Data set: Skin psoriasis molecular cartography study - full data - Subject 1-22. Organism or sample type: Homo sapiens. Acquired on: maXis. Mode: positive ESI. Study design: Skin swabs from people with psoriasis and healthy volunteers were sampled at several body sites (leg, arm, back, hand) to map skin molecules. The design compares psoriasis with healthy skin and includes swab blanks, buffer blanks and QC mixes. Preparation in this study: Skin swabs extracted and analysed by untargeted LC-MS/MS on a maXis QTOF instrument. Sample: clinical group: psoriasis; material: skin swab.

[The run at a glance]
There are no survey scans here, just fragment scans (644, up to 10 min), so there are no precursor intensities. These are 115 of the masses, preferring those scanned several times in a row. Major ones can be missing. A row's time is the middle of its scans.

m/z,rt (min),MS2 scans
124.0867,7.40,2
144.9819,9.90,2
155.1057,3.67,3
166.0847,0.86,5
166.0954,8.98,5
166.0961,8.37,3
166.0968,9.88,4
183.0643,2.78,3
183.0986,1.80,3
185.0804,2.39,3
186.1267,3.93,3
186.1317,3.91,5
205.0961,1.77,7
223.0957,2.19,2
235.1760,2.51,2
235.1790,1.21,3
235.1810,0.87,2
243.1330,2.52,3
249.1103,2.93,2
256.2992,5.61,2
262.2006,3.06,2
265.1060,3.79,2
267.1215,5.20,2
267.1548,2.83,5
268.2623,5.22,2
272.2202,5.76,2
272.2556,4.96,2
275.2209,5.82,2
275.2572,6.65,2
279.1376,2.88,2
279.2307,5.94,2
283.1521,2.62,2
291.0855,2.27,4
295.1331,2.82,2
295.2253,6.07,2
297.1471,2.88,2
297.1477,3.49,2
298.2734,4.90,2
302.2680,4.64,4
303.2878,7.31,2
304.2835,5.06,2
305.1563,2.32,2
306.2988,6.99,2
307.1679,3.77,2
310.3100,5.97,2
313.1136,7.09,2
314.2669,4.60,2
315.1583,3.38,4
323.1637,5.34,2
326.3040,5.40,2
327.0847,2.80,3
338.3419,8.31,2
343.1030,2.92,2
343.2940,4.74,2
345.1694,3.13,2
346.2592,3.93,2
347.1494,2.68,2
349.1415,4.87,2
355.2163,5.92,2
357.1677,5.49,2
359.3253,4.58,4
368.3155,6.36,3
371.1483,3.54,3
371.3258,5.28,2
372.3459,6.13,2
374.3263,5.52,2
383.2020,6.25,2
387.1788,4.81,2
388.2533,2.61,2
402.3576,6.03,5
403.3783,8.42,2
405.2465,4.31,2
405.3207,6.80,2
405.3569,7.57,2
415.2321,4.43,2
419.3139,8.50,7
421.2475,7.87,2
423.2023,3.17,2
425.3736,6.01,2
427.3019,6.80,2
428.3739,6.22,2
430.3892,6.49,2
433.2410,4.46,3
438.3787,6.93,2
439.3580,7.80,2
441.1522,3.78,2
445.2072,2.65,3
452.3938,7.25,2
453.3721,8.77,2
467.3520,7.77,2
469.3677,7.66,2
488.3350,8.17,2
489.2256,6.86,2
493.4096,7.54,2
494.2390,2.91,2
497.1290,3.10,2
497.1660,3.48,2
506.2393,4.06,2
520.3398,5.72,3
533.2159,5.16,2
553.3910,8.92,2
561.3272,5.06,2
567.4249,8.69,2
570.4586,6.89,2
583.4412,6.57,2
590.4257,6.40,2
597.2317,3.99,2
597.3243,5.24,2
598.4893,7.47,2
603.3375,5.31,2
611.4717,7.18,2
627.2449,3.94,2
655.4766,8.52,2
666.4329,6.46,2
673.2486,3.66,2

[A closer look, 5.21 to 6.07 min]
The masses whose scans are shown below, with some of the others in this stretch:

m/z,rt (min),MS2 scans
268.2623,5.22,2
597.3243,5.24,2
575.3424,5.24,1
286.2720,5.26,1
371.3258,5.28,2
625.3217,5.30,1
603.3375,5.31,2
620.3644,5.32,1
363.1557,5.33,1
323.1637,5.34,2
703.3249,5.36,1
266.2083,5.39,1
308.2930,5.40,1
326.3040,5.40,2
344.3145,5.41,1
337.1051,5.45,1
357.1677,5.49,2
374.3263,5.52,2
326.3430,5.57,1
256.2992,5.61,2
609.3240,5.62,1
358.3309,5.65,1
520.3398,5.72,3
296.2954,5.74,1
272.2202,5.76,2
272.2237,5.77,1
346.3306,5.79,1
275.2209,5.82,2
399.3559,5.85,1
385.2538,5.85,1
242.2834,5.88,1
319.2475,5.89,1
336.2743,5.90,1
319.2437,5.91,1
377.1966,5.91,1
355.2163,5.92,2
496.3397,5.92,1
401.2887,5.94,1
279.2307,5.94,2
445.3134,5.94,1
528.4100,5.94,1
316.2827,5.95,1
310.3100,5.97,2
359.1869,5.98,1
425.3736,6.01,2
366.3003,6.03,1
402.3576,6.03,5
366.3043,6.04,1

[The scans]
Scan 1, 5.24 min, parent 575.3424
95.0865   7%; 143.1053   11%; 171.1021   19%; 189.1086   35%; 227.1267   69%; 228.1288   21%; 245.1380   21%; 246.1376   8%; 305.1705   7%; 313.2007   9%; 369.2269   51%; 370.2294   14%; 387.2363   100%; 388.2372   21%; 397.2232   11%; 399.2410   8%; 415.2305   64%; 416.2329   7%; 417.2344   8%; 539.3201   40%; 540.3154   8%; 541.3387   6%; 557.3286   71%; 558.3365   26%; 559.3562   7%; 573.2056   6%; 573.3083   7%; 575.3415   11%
Ion C29H51O11+, likely [M+H]+ of C29H50O11; structure open. Class: Glycerolipids.
Annotated peaks: 95.0865 C7H11+ | 143.1053 C8H15O2+ | 171.1021 C9H15O3+ | 227.1267 C12H19O4+ | 245.1380 C12H21O5+ | 313.2007 C17H29O5+ | 369.2269 C20H33O6+ | 387.2363 C20H35O7+ | 397.2232 C21H33O7+ | 415.2305 C21H35O8+ | 539.3201 C29H47O9+ (2 H2O lost) | 557.3286 C29H49O10+ (H2O lost) | 558.3365 C29H50O10+• | 575.3415 precursor

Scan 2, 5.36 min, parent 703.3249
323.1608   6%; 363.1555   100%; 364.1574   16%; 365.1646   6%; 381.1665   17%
The ion is C42H48NaO8+.
Annotated peaks: 323.1608 C19H24NaO3+ | 363.1555 C21H24NaO4+

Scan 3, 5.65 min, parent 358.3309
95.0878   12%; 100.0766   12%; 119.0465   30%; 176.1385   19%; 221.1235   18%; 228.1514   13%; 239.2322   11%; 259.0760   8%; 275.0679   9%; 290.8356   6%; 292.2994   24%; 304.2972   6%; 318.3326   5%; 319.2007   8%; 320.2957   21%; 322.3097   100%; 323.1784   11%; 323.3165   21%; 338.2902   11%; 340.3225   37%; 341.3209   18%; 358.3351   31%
The ion is C21H44NO3+.
Annotated peaks: 100.0766 C5H10NO+ | 292.2994 C20H38N+ | 304.2972 C21H38N+ (3 H2O lost) | 322.3097 C21H40NO+ (2 H2O lost) | 340.3225 C21H42NO2+ (H2O lost) | 358.3351 precursor

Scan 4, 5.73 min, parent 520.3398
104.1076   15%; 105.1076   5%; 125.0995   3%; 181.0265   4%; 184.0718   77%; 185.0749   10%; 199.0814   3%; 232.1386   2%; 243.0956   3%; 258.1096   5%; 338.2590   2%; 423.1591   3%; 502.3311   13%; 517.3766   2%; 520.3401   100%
Fragments are those of a lysophosphatidylcholine. Mass fits LPC 18:2, C26H50NO7P, as [M+H]+.
Annotated peaks: 104.1076 C5H14NO+ | 181.0265 C5H10O5P+ | 184.0718 C5H15NO4P+ | 258.1096 C8H21NO6P+ | 502.3311 C26H49NO6P+ (H2O lost) | 520.3401 precursor

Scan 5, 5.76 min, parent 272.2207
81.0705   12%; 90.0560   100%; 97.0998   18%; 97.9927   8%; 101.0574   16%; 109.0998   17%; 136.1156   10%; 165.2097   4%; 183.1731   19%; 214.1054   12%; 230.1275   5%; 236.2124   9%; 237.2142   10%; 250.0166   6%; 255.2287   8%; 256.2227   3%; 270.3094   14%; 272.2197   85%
Ion C15H30NO3+, likely [M+H]+ of C15H29NO3; structure open. Class: Carboxylic acids and derivatives.
Annotated peaks: 81.0705 C6H9+ | 90.0560 C3H8NO2+ | 183.1731 C12H23O+ (C3H7NO2 lost) | 272.2197 precursor
Chance of each structure for C15H29NO3 [M+H]+: 2-(dodecanoylamino)propanoic acid, CCCCCCCCCCCC(=O)NC(C)C(=O)O: 0.22 | N-Dodecanoyl-N-methylglycine, CCCCCCCCCCCC(=O)N(C)CC(=O)O: 0.04 | not listed: 0.74

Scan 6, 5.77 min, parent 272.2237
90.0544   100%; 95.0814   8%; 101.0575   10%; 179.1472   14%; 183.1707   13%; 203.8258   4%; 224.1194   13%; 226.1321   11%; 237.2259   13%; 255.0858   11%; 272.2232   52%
Ion C15H30NO3+, likely [M+H]+ of C15H29NO3; structure open. Class: Carboxylic acids and derivatives. This scan alone may not settle the call.
Annotated peaks: 90.0544 C3H8NO2+ | 272.2232 precursor
Chance of each structure for C15H29NO3 [M+H]+: N-Dodecanoyl-N-methylglycine, CCCCCCCCCCCC(=O)N(C)CC(=O)O: 0.37 | 2-(dodecanoylamino)propanoic acid, CCCCCCCCCCCC(=O)NC(C)C(=O)O: 0.12 | 3-(dodecanoylamino)propanoic acid, CCCCCCCCCCCC(=O)NCCC(=O)O: 0.04 | not listed: 0.47

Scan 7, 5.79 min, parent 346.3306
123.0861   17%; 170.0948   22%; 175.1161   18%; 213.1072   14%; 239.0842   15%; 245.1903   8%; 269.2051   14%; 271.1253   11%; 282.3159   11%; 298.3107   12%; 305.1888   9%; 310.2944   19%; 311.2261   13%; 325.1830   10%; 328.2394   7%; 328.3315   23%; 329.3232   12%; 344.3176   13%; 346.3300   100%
Best ion formula, uncertain: C20H44NO3+. This scan alone may not settle the call.

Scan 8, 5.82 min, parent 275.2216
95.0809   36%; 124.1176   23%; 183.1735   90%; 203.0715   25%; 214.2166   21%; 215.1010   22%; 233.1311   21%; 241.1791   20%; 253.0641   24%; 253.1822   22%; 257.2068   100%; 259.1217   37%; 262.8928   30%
The ion is C15H31O4+. Much of the strong signal is not assigned to this ion.

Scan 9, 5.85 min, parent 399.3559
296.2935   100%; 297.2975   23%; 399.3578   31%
[M+H]+ of C23H46N2O3; probably pendecamaine, CCCCCCCCCCCCCCCC(=O)NCCC[N+](C)(C)CC(=O)[O-] or a near isomer. Class: Carboxylic acids and derivatives.
Annotated peaks: 296.2935 C19H38NO+ | 399.3578 precursor

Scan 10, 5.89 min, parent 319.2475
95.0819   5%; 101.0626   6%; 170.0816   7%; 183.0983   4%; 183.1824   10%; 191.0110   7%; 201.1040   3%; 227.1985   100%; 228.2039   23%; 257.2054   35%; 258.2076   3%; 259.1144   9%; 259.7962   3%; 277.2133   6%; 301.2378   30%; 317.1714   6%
Best ion formula, uncertain: C17H35O5+. This scan alone may not settle the call.

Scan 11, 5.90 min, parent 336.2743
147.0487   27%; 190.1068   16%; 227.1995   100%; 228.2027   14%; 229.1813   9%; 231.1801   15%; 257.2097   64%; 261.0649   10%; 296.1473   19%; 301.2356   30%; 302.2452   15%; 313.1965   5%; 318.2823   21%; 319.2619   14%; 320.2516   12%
Best ion formula, uncertain: C17H38NO5+.
Annotated peaks: 227.1995 C14H27O2+ | 257.2097 C15H29O3+ | 301.2356 C17H33O4+ (H2O + NH3 lost)
Chance of each structure for C17H34O5 [M+NH4]+: [2-hydroxy-3-(2-hydroxyethoxy)propyl] dodecanoate, CCCCCCCCCCCC(=O)OCC(O)COCCO: 0.18 | not listed: 0.82

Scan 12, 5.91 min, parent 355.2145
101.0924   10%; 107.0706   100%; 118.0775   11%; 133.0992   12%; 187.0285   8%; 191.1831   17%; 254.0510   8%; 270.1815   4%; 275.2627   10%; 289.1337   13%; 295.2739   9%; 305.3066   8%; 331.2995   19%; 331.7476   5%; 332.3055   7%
[M+H]+ of C16H34O6S; probably 2-(2-dodecoxyethoxy)ethyl hydrogen sulfate, CCCCCCCCCCCCOCCOCCOS(=O)(=O)O or a near isomer. Class: Organic sulfuric acids and derivatives. This scan alone may not settle the call.
Annotated peaks: 107.0706 C4H11O3+ | 118.0775 C9H10+•

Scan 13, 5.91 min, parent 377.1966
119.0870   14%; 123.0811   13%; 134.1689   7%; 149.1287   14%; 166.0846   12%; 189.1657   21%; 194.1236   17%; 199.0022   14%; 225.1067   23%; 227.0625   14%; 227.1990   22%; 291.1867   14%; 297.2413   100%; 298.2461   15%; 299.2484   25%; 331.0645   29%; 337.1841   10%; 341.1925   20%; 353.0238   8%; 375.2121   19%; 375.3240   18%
Appears at about the same time as scan 12, and the two masses fit one molecule, C16H34O6S, as [M+H]+ there and [M+Na]+ here. So this ion is probably C16H34NaO6S+.

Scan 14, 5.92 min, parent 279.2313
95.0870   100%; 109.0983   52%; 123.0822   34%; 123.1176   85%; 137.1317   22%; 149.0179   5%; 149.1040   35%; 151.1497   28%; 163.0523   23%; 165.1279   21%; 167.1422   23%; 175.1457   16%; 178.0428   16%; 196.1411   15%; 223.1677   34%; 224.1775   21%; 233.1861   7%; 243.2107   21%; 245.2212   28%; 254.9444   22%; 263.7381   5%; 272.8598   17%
Neutral losses: 2 H2O to 243.2107, C4H8 to 223.1677. Small ions: 165.1279 C11H17O+, 123.1176 C9H15+. No formula scored well. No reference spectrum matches.

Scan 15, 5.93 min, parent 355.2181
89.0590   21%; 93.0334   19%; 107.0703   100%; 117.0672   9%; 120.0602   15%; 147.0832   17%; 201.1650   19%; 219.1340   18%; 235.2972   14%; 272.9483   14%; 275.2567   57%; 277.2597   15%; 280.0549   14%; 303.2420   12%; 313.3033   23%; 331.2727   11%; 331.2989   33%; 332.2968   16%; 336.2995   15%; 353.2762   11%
Small ions: 107.0703 C4H11O3+, 89.0590 C4H9O2+. Often a marker: 89.0590 (polyethylene glycol unit); isomers are possible. No formula scored well. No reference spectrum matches.

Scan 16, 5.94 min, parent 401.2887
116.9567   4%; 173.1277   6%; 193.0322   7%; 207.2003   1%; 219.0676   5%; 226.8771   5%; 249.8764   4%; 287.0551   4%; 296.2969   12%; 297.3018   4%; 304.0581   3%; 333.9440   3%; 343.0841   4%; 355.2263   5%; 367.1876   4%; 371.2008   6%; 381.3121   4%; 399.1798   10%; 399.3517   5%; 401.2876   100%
Best ion formula, uncertain: C20H42NaO6+. Another ion of the same compound would help confirm this.

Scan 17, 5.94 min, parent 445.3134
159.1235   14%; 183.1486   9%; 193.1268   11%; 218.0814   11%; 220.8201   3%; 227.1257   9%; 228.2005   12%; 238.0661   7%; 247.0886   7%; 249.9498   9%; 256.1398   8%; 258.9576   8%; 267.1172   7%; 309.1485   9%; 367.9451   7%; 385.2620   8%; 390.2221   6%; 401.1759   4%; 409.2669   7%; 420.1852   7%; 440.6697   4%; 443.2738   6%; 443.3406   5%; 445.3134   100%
The ion is C22H46NaO7+. Another ion of the same compound would help confirm this.

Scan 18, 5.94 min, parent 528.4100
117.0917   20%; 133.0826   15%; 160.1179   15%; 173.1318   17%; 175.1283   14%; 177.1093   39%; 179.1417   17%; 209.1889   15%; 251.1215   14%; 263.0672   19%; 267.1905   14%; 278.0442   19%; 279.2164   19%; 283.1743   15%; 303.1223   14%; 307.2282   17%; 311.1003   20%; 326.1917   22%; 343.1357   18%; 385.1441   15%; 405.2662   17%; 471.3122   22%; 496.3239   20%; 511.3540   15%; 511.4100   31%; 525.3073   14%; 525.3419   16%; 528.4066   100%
Best ion formula, uncertain: C26H58NO9+. This scan alone may not settle the call. Much of the strong signal is not assigned to this ion.

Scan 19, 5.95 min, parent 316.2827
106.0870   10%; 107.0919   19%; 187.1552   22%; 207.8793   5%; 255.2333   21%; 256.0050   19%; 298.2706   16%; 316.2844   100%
Best ion formula, uncertain: C18H38NO3+.

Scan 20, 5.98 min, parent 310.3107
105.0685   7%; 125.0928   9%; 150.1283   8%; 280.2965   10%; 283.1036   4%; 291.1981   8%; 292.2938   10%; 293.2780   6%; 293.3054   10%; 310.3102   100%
Best ion formula, uncertain: C20H40NO+. This scan alone may not settle the call.

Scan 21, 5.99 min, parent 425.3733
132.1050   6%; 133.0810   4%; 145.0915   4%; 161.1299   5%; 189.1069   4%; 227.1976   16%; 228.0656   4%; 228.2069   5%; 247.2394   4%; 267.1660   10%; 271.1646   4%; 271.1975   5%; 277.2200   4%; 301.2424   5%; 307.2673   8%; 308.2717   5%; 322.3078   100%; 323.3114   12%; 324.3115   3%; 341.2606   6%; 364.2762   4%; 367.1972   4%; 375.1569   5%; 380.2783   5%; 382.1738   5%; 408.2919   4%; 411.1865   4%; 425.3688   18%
Best ion formula, uncertain: C25H49N2O3+. Class: Carboxylic acids and derivatives.
Annotated peaks: 322.3078 C21H40NO+ | 425.3688 precursor
Chance of each structure: CCCCCCCCC=CCCCCCCCC(=O)NCCC[N+](C)(C)CC(=O)[O-] as [M+H]+: 0.44 | CCCCCCCCC=CCCCCCCCC(=O)NCCC[N+](C)(C)CC(=O)O as [M]+: 0.06 | not listed: 0.50

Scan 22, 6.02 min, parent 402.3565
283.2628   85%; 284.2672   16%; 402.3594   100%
Tentatively 2-hexadecanoyloxyethyl-bis(2-hydroxyethyl)-methylazanium, CCCCCCCCCCCCCCCC(=O)OCC[N+](C)(CCO)CCO or a related isomer (C23H48NO4, [M]+).
Annotated peaks: 283.2628 C18H35O2+ | 402.3594 precursor

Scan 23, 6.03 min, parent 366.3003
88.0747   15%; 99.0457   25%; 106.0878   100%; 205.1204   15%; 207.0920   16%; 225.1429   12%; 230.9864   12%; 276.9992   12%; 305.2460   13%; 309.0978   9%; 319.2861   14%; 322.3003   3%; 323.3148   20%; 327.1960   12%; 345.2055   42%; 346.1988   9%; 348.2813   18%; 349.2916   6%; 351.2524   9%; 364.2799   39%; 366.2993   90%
Best ion formula, uncertain: C22H40NO3+.

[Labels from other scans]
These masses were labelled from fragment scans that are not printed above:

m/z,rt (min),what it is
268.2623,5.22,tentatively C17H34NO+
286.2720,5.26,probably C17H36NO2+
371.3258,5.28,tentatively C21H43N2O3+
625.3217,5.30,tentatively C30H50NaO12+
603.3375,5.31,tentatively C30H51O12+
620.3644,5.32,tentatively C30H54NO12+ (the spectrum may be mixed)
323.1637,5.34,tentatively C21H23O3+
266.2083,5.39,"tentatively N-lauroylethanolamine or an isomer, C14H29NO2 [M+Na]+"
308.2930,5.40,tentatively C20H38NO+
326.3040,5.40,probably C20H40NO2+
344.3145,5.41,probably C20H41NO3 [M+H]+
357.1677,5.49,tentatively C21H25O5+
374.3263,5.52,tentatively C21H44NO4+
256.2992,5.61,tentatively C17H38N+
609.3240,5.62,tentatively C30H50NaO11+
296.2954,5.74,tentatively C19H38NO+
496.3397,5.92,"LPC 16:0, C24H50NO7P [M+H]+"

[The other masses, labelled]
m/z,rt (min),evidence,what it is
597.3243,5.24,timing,probably [M+Na]+ of the molecule that gives 575.3424 (C29H50O11)
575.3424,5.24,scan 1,probably C29H50O11 [M+H]+
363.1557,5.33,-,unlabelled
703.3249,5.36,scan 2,C42H48NaO8+
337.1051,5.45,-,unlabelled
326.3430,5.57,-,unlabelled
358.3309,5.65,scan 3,C21H44NO3+
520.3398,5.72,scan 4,"LPC 18:2, C26H50NO7P [M+H]+"
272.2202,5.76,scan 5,probably C15H29NO3 [M+H]+
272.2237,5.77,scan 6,probably C15H29NO3 [M+H]+
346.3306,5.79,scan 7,tentatively C20H44NO3+
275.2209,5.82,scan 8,probably C15H31O4+ (the spectrum may be mixed)
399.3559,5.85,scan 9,"likely pendecamaine or an isomer, C23H46N2O3 [M+H]+, usually a lab contaminant"
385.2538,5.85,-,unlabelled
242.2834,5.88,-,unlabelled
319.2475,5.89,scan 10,tentatively C17H35O5+
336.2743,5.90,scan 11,tentatively C17H38NO5+
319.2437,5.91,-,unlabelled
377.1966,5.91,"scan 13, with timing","probably [M+Na]+ of the molecule that gives 355.2163 (likely 2-(2-dodecoxyethoxy)ethyl hydrogen sulfate or an isomer), usually a lab contaminant"
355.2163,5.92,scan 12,"likely 2-(2-dodecoxyethoxy)ethyl hydrogen sulfate or an isomer, C16H34O6S [M+H]+, usually a lab contaminant"
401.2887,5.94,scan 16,tentatively C20H42NaO6+
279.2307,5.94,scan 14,unlabelled
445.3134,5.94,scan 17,probably C22H46NaO7+
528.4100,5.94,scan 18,tentatively C26H58NO9+ (the spectrum may be mixed)
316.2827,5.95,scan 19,tentatively C18H38NO3+
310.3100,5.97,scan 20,tentatively C20H40NO+
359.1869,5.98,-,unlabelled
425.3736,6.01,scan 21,tentatively C25H49N2O3+
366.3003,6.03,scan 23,tentatively C22H40NO3+
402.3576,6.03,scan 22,"tentatively 2-hexadecanoyloxyethyl-bis(2-hydroxyethyl)-methylazanium or an isomer, C23H48NO4 [M]+, usually a lab contaminant"
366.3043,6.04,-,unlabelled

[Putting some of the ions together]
- At 5.24 min, 2 masses probably come from one molecule, C29H50O11: 575.3424 [M+H]+ and 597.3243 [M+Na]+.
- At 5.92 min, 2 masses probably come from one molecule, likely 2-(2-dodecoxyethoxy)ethyl hydrogen sulfate or an isomer (C16H34O6S), usually a lab contaminant: 355.2163 [M+H]+ and 377.1966 [M+Na]+.